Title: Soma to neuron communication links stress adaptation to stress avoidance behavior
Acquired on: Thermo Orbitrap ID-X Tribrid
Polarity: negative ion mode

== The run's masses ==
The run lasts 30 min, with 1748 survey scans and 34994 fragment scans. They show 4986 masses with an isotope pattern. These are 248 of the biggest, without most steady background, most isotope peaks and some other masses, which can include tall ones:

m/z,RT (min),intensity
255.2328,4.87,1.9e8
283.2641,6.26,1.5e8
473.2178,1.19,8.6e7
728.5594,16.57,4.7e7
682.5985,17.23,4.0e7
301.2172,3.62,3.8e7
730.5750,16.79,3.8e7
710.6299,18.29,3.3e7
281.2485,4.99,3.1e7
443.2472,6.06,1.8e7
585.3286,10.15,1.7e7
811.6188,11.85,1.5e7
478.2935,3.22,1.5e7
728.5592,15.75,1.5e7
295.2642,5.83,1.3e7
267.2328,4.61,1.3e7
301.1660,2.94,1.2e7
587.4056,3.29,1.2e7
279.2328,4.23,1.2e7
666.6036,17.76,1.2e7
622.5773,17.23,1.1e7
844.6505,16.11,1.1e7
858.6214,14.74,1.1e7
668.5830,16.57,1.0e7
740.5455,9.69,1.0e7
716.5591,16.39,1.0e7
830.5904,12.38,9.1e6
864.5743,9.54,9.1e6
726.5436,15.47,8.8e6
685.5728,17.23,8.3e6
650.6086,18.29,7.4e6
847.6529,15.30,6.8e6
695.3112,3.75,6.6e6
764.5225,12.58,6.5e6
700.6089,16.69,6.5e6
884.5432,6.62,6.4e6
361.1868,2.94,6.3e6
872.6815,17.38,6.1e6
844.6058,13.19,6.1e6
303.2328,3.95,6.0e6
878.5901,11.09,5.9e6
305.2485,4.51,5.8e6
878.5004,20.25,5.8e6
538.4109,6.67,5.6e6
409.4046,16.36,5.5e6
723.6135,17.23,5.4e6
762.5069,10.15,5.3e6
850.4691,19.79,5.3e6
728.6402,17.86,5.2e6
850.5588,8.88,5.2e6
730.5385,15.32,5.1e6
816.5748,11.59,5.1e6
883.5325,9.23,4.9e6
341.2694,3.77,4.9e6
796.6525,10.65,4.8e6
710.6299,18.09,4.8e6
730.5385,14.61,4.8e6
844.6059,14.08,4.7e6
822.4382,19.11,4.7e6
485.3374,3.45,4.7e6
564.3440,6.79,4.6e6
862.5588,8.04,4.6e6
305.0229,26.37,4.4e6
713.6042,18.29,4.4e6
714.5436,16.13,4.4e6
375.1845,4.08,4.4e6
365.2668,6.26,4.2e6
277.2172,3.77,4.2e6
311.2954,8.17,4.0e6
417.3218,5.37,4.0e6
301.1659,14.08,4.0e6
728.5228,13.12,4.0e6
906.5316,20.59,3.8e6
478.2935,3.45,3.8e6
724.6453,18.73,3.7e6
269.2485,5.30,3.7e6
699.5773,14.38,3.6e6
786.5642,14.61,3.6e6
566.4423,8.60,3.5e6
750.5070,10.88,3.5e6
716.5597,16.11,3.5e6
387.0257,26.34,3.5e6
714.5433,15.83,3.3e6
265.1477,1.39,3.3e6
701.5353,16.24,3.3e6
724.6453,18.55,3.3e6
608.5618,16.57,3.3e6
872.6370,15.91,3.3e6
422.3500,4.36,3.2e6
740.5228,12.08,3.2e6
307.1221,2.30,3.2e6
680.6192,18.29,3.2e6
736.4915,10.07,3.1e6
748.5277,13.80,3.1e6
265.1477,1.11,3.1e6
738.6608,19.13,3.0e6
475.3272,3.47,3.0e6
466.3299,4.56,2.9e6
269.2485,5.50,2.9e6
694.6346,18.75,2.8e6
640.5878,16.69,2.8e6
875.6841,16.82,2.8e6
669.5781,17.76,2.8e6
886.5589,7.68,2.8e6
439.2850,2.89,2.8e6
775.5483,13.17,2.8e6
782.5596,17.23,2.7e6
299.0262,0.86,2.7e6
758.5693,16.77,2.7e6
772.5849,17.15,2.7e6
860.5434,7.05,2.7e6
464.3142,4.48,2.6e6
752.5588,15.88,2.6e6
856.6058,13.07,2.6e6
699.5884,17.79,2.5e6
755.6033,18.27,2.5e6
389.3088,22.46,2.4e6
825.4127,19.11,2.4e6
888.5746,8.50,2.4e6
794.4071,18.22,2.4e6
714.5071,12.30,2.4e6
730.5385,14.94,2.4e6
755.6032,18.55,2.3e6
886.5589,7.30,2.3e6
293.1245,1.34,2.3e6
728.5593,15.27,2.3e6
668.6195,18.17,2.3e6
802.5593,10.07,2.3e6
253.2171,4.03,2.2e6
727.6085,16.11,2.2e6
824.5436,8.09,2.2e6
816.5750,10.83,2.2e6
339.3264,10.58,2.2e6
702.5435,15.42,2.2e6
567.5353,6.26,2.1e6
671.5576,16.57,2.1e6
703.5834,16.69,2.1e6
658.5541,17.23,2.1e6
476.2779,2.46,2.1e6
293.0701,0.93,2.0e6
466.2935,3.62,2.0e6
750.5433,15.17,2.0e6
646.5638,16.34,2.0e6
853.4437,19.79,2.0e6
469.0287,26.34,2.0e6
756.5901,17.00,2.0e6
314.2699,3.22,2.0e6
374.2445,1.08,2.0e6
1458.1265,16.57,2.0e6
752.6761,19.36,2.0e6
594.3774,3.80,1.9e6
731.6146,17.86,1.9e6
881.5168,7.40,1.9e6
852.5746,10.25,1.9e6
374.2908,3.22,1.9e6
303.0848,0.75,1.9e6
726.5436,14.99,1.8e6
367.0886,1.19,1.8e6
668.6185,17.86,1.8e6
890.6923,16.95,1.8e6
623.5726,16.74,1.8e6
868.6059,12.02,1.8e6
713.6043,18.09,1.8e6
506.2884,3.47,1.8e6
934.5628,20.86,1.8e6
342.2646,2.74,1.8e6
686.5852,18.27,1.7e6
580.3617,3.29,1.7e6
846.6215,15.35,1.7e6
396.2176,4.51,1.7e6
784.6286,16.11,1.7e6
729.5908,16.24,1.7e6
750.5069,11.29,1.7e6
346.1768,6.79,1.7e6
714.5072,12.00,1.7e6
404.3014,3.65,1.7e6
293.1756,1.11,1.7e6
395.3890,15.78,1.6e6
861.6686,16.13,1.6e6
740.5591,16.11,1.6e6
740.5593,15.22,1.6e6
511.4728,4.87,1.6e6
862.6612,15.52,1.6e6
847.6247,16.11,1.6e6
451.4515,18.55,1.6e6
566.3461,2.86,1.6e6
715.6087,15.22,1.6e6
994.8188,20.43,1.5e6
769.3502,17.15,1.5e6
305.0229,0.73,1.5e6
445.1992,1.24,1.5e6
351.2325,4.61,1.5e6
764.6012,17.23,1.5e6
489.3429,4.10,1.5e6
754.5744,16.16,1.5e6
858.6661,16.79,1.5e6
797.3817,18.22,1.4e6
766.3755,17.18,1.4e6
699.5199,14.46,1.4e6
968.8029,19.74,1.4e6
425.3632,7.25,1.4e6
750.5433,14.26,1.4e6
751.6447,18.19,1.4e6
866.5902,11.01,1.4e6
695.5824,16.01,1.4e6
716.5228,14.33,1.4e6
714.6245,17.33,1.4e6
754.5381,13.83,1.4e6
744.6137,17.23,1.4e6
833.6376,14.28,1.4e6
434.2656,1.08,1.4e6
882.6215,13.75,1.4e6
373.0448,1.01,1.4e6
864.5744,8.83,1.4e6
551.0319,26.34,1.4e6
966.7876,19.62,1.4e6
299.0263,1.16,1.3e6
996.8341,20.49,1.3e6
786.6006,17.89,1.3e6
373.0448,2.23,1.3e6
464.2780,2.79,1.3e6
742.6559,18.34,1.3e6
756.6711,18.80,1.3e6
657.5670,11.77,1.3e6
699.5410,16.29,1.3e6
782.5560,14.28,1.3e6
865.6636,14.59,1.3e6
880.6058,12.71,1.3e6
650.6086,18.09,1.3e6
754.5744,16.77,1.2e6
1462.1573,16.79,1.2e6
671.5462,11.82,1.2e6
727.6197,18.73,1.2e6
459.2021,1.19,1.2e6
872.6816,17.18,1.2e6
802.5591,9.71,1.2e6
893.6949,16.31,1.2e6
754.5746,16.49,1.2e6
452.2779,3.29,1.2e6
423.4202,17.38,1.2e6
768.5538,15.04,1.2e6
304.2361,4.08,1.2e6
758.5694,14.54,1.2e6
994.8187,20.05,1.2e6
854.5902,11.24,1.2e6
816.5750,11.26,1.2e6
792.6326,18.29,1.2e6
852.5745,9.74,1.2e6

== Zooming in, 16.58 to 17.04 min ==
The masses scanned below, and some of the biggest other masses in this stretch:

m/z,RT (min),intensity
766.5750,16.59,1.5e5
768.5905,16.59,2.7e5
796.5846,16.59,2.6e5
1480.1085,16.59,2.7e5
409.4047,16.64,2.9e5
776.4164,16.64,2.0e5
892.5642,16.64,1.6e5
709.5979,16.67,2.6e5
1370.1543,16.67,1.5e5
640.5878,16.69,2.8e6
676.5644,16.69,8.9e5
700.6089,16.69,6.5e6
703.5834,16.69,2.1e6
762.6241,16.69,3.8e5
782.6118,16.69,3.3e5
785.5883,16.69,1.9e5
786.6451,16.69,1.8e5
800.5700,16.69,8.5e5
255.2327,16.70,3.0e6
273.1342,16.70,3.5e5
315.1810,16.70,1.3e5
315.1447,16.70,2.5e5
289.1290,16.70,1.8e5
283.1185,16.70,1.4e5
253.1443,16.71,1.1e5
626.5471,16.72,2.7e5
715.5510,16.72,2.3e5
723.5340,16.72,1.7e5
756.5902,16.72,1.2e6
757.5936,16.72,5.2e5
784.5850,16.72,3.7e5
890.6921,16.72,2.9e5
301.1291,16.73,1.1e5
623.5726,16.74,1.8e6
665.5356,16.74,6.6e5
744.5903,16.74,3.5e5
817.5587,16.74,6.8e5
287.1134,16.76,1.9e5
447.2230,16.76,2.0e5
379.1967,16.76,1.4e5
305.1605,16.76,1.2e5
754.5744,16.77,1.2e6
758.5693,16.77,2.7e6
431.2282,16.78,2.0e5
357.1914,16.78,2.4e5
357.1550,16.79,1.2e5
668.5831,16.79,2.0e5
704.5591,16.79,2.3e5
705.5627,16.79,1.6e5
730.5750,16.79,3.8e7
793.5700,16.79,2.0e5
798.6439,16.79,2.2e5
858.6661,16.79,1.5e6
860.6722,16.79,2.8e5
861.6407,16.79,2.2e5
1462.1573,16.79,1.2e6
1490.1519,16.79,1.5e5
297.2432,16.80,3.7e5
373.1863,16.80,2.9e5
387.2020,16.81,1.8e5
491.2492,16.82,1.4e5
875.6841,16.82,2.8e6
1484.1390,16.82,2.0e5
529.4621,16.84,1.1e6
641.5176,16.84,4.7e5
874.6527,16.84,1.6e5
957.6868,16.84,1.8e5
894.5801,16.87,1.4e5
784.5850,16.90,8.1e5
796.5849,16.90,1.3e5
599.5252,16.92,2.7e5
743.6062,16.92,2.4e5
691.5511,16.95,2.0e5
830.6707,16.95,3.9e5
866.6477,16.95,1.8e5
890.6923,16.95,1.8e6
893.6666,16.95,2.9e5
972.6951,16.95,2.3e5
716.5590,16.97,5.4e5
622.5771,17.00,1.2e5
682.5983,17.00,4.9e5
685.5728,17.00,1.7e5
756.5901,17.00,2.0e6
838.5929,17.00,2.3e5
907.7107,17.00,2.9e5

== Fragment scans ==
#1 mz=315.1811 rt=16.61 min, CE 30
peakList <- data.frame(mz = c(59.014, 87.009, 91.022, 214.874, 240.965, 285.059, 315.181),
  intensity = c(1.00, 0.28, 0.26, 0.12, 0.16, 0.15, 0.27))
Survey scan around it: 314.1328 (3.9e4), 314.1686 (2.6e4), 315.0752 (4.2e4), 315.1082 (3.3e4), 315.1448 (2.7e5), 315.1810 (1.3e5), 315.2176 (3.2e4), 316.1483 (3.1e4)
Ion formula C16H27O6-; adduct and structure open. A better scan would help confirm this. The spectrum may be mixed.
Peaks:
  m/z 315.181 precursor
  m/z 87.009 C3H3O3-
  m/z 59.014 C2H3O2-

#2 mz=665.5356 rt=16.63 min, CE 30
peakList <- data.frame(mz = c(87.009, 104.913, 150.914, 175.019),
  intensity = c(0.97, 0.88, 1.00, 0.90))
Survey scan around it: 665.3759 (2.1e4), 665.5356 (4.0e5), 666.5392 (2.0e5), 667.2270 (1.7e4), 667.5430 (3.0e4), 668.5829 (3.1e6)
Likely inorganic or metal-containing ion. A better scan would help confirm this.

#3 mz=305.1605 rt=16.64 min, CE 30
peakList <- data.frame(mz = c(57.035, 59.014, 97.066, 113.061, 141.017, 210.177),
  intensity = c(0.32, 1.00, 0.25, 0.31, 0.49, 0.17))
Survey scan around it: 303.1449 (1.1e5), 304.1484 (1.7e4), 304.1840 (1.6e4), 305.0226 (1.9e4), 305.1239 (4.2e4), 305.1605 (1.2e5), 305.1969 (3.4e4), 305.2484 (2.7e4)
Tentative composition C14H25O7-. A better scan would help confirm this. The spectrum may be mixed.
Peaks:
  m/z 113.061 C6H9O2- (loss of C8H16O5)
  m/z 97.066 C6H9O-
  m/z 59.014 C2H3O2-
  m/z 57.035 C3H5O-

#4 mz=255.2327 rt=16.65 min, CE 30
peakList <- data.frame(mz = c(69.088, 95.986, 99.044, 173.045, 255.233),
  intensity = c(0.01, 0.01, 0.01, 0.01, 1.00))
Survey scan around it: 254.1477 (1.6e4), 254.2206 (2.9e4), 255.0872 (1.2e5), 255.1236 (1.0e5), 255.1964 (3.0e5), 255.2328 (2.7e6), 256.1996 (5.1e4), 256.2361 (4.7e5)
Tentative composition C16H31O2-. Possibly formed in the source.

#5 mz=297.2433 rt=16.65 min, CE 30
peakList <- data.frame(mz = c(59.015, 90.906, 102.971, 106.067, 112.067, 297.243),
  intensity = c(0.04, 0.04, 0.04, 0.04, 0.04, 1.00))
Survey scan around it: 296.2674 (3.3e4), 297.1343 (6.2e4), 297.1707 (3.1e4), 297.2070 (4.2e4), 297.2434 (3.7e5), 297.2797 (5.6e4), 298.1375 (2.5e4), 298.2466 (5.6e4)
Tentative composition C18H33O3-.

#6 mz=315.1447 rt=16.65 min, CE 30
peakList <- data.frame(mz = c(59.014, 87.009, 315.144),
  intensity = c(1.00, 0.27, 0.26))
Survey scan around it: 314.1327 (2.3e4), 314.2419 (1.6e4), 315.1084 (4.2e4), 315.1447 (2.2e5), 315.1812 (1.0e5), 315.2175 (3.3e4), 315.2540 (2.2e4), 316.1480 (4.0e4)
Tentative composition C15H23O7-.
Peaks:
  m/z 315.144 precursor
  m/z 87.009 C3H3O3-
  m/z 59.014 C2H3O2-

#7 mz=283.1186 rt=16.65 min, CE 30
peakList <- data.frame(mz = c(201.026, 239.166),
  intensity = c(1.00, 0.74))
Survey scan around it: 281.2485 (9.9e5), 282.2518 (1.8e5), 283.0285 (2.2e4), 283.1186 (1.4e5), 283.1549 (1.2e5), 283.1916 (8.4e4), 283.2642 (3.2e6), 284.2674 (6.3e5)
Ion formula C14H19O6-; adduct and structure open. A better scan would help confirm this. The spectrum may be mixed.

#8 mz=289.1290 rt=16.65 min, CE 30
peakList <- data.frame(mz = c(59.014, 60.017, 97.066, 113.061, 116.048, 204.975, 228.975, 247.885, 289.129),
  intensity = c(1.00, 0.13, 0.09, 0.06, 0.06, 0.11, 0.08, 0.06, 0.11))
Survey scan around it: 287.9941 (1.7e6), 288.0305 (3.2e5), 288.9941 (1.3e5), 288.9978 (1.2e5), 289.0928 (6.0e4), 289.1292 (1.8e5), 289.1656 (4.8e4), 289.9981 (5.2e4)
Ion formula C13H21O7-; adduct and structure open. A better scan would help confirm this. The spectrum may be mixed.
Peaks:
  m/z 289.129 precursor
  m/z 113.061 C6H9O2- (loss of C7H12O5)
  m/z 97.066 C6H9O- (loss of C7H12O6)
  m/z 59.014 C2H3O2-

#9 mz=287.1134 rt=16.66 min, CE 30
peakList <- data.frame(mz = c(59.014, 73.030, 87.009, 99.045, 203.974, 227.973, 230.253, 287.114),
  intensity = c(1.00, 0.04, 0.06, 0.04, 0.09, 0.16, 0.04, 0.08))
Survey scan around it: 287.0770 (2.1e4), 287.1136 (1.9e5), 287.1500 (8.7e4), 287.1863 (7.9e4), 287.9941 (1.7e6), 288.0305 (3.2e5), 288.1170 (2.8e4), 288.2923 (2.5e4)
Tentative composition C13H19O7-. The spectrum may be mixed.
Peaks:
  m/z 287.114 precursor
  m/z 87.009 C3H3O3-
  m/z 59.014 C2H3O2-

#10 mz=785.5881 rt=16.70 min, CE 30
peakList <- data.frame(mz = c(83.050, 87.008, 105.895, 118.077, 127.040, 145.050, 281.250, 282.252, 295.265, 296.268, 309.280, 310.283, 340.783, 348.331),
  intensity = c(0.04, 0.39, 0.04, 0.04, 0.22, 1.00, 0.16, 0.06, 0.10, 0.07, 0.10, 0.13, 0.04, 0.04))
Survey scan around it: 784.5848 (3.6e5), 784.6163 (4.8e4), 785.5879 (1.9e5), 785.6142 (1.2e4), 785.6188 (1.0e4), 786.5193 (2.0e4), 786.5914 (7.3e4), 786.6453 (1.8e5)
Tentative composition C44H83NO8P-. Class: Glycerophospholipids. What was isolated is the M+1 isotope of that ion.

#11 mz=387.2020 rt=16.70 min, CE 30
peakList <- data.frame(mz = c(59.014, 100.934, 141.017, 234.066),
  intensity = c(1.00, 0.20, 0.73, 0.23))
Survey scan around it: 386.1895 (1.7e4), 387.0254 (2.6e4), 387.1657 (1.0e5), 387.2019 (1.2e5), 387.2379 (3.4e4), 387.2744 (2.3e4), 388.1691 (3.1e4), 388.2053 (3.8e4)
Ion formula C19H31O8-; adduct and structure open. A better scan would help confirm this. The spectrum may be mixed.

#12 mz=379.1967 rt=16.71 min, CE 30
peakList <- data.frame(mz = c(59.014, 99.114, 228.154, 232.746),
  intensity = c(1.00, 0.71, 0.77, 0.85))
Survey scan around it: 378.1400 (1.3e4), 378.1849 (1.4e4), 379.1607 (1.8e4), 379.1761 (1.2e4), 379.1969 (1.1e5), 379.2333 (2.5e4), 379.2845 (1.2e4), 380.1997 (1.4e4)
Tentative composition C17H31O9-. A better scan would help confirm this.

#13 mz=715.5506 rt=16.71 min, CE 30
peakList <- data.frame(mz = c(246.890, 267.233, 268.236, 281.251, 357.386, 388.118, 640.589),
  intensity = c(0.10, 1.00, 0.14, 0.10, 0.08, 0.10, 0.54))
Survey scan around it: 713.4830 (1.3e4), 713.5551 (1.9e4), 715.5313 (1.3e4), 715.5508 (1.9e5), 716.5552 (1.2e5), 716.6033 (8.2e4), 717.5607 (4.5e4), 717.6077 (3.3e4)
Tentative composition C44H75O7-. A better scan would help confirm this.
Peaks:
  m/z 267.233 C17H31O2-

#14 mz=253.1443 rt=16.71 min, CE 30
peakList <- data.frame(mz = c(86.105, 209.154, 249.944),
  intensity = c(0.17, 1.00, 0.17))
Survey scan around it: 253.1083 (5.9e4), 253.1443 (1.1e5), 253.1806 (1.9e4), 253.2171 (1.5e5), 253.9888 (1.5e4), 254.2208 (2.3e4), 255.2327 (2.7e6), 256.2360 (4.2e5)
Ion C14H21O4-, likely [M-H]- of C14H22O4; structure open. The spectrum may be mixed.
Possible structures for C14H22O4 [M-H]- (probability):
  26% C=C1C(=O)OC(CCCCCCCC)C1C(=O)O
  3% 4-methyl-2-octyl-5-oxo-2H-furan-3-carboxylic acid, CCCCCCCCC1OC(=O)C(C)=C1C(=O)O
  71% other
Peaks:
  m/z 209.154 C13H21O2- (loss of CO2)

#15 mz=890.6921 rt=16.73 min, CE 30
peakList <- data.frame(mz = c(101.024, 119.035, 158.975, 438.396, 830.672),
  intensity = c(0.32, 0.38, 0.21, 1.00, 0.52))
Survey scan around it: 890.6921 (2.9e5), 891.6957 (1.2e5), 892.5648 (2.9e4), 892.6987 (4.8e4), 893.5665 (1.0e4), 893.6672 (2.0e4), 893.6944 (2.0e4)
Lipid HexCer 41:0;O4 (C47H93NO10, [M+CH3COO]-); chains and positions are not fixed.
Peaks:
  m/z 830.672 C47H92NO10- (loss of C2H4O2)
  m/z 438.396 C27H52NO3-
  m/z 119.035 C4H7O4-
  m/z 101.024 C4H5O3-

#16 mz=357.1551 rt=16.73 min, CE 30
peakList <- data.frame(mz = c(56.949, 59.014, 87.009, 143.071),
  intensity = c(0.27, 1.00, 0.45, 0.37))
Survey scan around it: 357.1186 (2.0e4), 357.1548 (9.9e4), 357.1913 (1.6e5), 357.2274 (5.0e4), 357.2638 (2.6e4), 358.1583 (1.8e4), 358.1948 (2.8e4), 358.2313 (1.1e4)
Ion formula C17H25O8-; adduct and structure open.
Peaks:
  m/z 143.071 C7H11O3-
  m/z 87.009 C3H3O3-
  m/z 59.014 C2H3O2-

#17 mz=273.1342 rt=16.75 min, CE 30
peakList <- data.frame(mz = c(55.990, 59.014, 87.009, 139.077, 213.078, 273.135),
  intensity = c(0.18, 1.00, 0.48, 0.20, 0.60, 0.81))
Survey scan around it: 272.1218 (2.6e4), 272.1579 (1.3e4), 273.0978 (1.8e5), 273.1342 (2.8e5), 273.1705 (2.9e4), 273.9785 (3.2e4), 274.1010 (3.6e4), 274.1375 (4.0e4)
Ion formula C13H21O6-; adduct and structure open.
Peaks:
  m/z 273.135 precursor
  m/z 213.078 C10H13O5- (loss of C3H8O)
  m/z 139.077 C8H11O2- (loss of C5H10O4)
  m/z 87.009 C3H3O3- (loss of C10H18O3)
  m/z 59.014 C2H3O2-

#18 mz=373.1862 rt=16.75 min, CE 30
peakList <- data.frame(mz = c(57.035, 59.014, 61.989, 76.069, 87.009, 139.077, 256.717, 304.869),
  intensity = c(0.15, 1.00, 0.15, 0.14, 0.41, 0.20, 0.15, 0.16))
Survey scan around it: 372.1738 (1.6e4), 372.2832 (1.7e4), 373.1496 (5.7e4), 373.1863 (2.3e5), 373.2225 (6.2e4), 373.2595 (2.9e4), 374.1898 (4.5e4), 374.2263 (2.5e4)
Ion formula C18H29O8-; adduct and structure open.
Peaks:
  m/z 139.077 C8H11O2-
  m/z 87.009 C3H3O3-
  m/z 59.014 C2H3O2-
  m/z 57.035 C3H5O-

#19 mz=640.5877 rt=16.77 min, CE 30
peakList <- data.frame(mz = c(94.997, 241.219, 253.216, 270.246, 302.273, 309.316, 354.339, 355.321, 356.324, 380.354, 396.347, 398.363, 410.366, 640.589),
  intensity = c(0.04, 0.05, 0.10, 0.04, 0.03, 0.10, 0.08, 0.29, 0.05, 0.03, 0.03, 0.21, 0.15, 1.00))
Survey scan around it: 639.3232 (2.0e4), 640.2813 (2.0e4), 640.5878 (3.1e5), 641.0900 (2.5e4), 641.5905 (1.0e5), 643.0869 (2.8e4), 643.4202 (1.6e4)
Lipid Cer 39:0;O4 (C39H79NO5, [M-H]-); chains and positions are not fixed.
Peaks:
  m/z 640.589 precursor
  m/z 398.363 C24H48NO3-
  m/z 396.347 C24H46NO3-
  m/z 380.354 C24H46NO2-
  m/z 355.321 C22H43O3-
  m/z 354.339 C22H44NO2-
  m/z 309.316 C21H41O-
  m/z 253.216 C16H29O2-

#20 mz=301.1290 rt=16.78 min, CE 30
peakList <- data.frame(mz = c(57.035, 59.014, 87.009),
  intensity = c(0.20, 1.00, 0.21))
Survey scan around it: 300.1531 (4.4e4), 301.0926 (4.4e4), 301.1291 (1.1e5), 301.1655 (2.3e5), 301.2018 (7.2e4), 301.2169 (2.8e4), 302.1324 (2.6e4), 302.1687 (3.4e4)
Ion formula C14H21O7-; adduct and structure open.
Peaks:
  m/z 87.009 C3H3O3-
  m/z 59.014 C2H3O2-
  m/z 57.035 C3H5O-

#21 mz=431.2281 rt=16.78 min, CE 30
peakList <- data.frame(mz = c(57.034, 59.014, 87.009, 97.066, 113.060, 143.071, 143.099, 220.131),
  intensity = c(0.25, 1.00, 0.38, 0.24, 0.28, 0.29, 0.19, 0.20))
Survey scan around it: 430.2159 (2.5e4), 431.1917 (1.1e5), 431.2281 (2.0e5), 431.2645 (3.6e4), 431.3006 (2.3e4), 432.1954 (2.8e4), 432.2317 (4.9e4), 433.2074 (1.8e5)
Tentative composition C21H35O9-.
Peaks:
  m/z 143.071 C7H11O3-
  m/z 113.060 C6H9O2-
  m/z 97.066 C6H9O-
  m/z 87.009 C3H3O3-
  m/z 59.014 C2H3O2-
  m/z 57.034 C3H5O-

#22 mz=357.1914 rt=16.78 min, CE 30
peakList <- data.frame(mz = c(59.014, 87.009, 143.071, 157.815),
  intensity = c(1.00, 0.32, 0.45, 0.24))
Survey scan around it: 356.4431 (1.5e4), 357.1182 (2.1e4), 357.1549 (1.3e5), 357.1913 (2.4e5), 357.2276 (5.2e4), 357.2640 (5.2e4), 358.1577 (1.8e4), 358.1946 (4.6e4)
Ion formula C18H29O7-; adduct and structure open.
Peaks:
  m/z 143.071 C7H11O3-
  m/z 87.009 C3H3O3-
  m/z 59.014 C2H3O2-

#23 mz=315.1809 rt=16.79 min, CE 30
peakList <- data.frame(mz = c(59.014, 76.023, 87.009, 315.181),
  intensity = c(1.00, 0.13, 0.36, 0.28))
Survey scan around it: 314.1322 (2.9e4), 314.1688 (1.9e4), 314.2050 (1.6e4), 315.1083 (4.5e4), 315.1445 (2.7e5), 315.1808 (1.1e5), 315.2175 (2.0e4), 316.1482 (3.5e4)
Ion formula C16H27O6-; adduct and structure open.
Peaks:
  m/z 315.181 precursor
  m/z 87.009 C3H3O3-
  m/z 59.014 C2H3O2-

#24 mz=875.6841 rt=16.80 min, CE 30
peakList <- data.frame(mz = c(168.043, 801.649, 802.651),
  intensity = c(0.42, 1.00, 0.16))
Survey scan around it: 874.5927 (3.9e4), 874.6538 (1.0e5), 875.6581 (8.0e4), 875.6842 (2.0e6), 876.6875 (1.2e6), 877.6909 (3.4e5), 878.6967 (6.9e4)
Probably SM 41:1;O3, C46H93N2O7P, as [M+CH3COO]-.
Peaks:
  m/z 801.649 C45H90N2O7P- (loss of C3H6O2)
  m/z 168.043 C4H11NO4P-

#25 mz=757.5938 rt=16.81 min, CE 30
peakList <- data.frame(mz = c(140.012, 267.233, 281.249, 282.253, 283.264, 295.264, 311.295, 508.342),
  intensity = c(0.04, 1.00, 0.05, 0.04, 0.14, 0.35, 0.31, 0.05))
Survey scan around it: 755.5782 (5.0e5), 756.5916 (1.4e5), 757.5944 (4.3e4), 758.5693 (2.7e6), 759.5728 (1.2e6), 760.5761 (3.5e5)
A weak lead: PE O-38:2, C43H84NO7P, [M-H]-. What was isolated is the M+1 isotope of that ion.

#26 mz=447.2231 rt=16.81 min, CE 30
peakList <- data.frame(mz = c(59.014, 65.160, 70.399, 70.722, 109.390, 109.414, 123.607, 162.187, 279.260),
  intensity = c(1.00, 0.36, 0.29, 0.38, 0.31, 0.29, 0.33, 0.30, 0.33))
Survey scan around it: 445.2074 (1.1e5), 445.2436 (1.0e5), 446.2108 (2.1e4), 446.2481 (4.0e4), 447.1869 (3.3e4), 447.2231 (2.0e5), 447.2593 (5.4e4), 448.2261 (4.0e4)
Tentative composition C21H35O10-. Some main peaks are unassigned, so the spectrum may be mixed.

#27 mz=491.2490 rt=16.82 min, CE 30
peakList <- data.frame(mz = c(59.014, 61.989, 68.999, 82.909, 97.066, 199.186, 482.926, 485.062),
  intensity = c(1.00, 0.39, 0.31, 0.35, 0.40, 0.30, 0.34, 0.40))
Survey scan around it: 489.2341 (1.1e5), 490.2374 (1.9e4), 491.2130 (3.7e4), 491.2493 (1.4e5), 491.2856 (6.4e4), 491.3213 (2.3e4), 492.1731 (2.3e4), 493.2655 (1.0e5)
Tentative composition C23H39O11-. A better scan would help confirm this. Some main peaks are unassigned, so the spectrum may be mixed.

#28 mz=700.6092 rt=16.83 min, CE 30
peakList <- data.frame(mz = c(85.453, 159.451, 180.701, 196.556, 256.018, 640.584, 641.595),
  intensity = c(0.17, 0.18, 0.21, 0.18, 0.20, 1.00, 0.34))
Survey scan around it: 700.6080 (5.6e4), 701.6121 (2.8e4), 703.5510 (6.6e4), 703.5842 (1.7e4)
Tentative composition C41H82NO7-.

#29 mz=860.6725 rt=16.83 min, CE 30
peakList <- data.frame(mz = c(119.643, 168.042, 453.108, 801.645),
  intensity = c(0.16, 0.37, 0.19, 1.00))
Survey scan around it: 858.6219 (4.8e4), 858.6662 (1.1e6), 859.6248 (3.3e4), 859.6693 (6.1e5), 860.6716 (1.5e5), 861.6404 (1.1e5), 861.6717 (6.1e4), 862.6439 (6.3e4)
A weak lead: HexCer 40:1;O3, C46H89NO9, [M+CH3COO]-. What was isolated is the M+2 isotope of that ion.

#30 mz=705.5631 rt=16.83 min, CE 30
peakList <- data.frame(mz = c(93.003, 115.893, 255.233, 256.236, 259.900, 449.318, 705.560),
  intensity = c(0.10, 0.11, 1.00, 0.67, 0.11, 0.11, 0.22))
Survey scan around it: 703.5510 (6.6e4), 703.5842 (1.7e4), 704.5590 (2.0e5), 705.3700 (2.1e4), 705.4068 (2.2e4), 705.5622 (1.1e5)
Probably PE O-34:0, C39H80NO7P, as [M-H]-. What was isolated is the M+1 isotope of that ion.

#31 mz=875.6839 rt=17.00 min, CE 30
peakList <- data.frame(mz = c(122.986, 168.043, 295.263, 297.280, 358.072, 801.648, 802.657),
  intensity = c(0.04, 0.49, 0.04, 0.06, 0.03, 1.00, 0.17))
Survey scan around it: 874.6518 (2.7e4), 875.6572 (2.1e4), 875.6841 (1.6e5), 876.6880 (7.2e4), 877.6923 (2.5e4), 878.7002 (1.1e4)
Probably SM 41:1;O3, C46H93N2O7P, as [M+CH3COO]-.
Peaks:
  m/z 801.648 C45H90N2O7P- (loss of C3H6O2)
  m/z 297.280 C19H37O2-
  m/z 168.043 C4H11NO4P-

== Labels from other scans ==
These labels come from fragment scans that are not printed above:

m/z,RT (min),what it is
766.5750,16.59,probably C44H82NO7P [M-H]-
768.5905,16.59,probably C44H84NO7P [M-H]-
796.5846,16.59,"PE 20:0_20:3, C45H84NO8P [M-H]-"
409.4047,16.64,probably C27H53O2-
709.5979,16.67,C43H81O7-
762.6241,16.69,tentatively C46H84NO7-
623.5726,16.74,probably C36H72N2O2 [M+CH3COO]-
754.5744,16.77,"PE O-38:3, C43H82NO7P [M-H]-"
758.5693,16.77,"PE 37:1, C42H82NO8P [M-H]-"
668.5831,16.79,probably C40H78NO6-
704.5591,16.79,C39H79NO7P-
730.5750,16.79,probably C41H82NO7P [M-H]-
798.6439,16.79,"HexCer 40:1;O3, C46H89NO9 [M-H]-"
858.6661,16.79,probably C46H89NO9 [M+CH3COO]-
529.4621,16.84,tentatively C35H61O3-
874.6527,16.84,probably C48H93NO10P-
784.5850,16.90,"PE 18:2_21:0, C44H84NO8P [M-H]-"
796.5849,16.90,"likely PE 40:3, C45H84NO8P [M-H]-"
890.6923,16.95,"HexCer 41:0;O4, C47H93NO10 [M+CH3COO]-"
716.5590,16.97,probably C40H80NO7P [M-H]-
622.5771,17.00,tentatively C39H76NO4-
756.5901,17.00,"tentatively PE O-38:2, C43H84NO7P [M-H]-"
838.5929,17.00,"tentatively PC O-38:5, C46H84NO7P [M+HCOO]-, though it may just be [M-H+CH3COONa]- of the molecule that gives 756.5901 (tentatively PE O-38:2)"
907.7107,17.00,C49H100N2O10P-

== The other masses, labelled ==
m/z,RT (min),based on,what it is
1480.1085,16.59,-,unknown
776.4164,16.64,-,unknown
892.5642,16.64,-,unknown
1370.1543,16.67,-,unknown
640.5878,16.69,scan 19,"Cer 39:0;O4, C39H79NO5 [M-H]-"
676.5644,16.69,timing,probably [M+Cl]- of the molecule that gives 640.5878 (Cer 39:0;O4)
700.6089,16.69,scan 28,tentatively C41H82NO7-
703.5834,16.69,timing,probably [M+NO3]- of the molecule that gives 640.5878 (Cer 39:0;O4)
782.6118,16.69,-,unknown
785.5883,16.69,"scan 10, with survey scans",probably an isotope peak of 784.5850
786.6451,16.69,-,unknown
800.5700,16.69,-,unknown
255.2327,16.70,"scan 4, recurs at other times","tentatively C16H31O2- (perhaps background, or a peak's tail)"
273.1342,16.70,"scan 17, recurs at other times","C13H21O6- (perhaps background, or a peak's tail)"
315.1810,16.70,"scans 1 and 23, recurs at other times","probably C16H27O6- (the spectrum may be mixed) (perhaps background, or a peak's tail)"
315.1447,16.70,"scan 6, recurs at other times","tentatively C15H23O7- (perhaps background, or a peak's tail)"
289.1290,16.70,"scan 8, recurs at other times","probably C13H21O7- (the spectrum may be mixed) (perhaps background, or a peak's tail)"
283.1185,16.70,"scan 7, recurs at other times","probably C14H19O6- (the spectrum may be mixed) (perhaps background, or a peak's tail)"
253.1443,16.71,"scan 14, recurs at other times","probably C14H22O4 [M-H]- (the spectrum may be mixed) (perhaps background, or a peak's tail)"
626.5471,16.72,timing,probably [M+NO3]- of the molecule that gives 623.5726 (C36H72N2O2)
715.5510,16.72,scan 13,tentatively C44H75O7-
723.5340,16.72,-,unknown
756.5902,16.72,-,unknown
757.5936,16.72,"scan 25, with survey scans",probably an isotope peak of 756.5902
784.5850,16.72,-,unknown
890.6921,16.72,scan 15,"HexCer 41:0;O4, C47H93NO10 [M+CH3COO]-"
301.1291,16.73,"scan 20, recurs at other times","C14H21O7- (perhaps background, or a peak's tail)"
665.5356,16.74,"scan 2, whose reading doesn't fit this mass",unknown
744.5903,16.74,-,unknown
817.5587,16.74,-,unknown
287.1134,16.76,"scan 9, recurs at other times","tentatively C13H19O7- (the spectrum may be mixed) (perhaps background, or a peak's tail)"
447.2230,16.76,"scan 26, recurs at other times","tentatively C21H35O10- (the spectrum may be mixed) (perhaps background, or a peak's tail)"
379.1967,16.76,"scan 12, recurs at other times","tentatively C17H31O9- (perhaps background, or a peak's tail)"
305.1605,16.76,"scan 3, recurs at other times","tentatively C14H25O7- (the spectrum may be mixed) (perhaps background, or a peak's tail)"
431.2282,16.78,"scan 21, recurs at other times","tentatively C21H35O9- (perhaps background, or a peak's tail)"
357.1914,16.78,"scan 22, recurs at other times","C18H29O7- (perhaps background, or a peak's tail)"
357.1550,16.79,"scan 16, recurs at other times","C17H25O8- (perhaps background, or a peak's tail)"
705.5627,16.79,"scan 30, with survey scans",probably an isotope peak of 704.5591
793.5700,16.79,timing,probably [M+NO3]- of the molecule that gives 730.5750 (C41H82NO7P)
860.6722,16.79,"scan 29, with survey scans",probably an isotope peak of 858.6661
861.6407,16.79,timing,probably [M+NO3]- of the molecule that gives 798.6439 (HexCer 40:1;O3)
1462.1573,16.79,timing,probably [2M-H]- of the molecule that gives 730.5750 (C41H82NO7P)
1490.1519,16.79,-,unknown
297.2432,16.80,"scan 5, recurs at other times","tentatively C18H33O3- (perhaps background, or a peak's tail)"
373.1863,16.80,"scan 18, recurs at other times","C18H29O8- (perhaps background, or a peak's tail)"
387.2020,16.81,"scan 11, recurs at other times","probably C19H31O8- (the spectrum may be mixed) (perhaps background, or a peak's tail)"
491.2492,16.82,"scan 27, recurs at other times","tentatively C23H39O11- (the spectrum may be mixed) (perhaps background, or a peak's tail)"
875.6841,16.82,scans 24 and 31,"likely SM 41:1;O3, C46H93N2O7P [M+CH3COO]-"
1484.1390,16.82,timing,probably [2M+Na-2H]- of the molecule that gives 730.5750 (C41H82NO7P)
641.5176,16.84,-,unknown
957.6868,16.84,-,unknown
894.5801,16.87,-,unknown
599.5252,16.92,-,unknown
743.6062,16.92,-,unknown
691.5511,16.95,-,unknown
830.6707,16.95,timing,probably [M-H]- of the molecule that gives 890.6923 (HexCer 41:0;O4)
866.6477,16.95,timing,probably [M+Cl]- of the molecule that gives 890.6923 (HexCer 41:0;O4)
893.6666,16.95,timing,probably [M+NO3]- of the molecule that gives 890.6923 (HexCer 41:0;O4)
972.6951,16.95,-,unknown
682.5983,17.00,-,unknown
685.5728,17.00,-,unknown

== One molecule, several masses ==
- At 16.69 min, 3 masses probably come from one molecule, Cer 39:0;O4 (C39H79NO5): 640.5878 [M-H]-, 676.5644 [M+Cl]- and 703.5834 [M+NO3]-.
- At 16.74 min, 2 masses probably come from one molecule, C36H72N2O2: 623.5726 [M+CH3COO]- and 626.5471 [M+NO3]-.
- At 16.79 min, 2 masses probably come from one molecule, HexCer 40:1;O3 (C46H89NO9): 798.6439 [M-H]- and 861.6407 [M+NO3]-.
- At 16.79 min, 4 masses probably come from one molecule, C41H82NO7P: 730.5750 [M-H]-, 793.5700 [M+NO3]-, 1462.1573 [2M-H]- and 1484.1390 [2M+Na-2H]-.
- At 16.95 min, 4 masses probably come from one molecule, HexCer 41:0;O4 (C47H93NO10): 890.6923 [M+CH3COO]-, 830.6707 [M-H]-, 866.6477 [M+Cl]- and 893.6666 [M+NO3]-.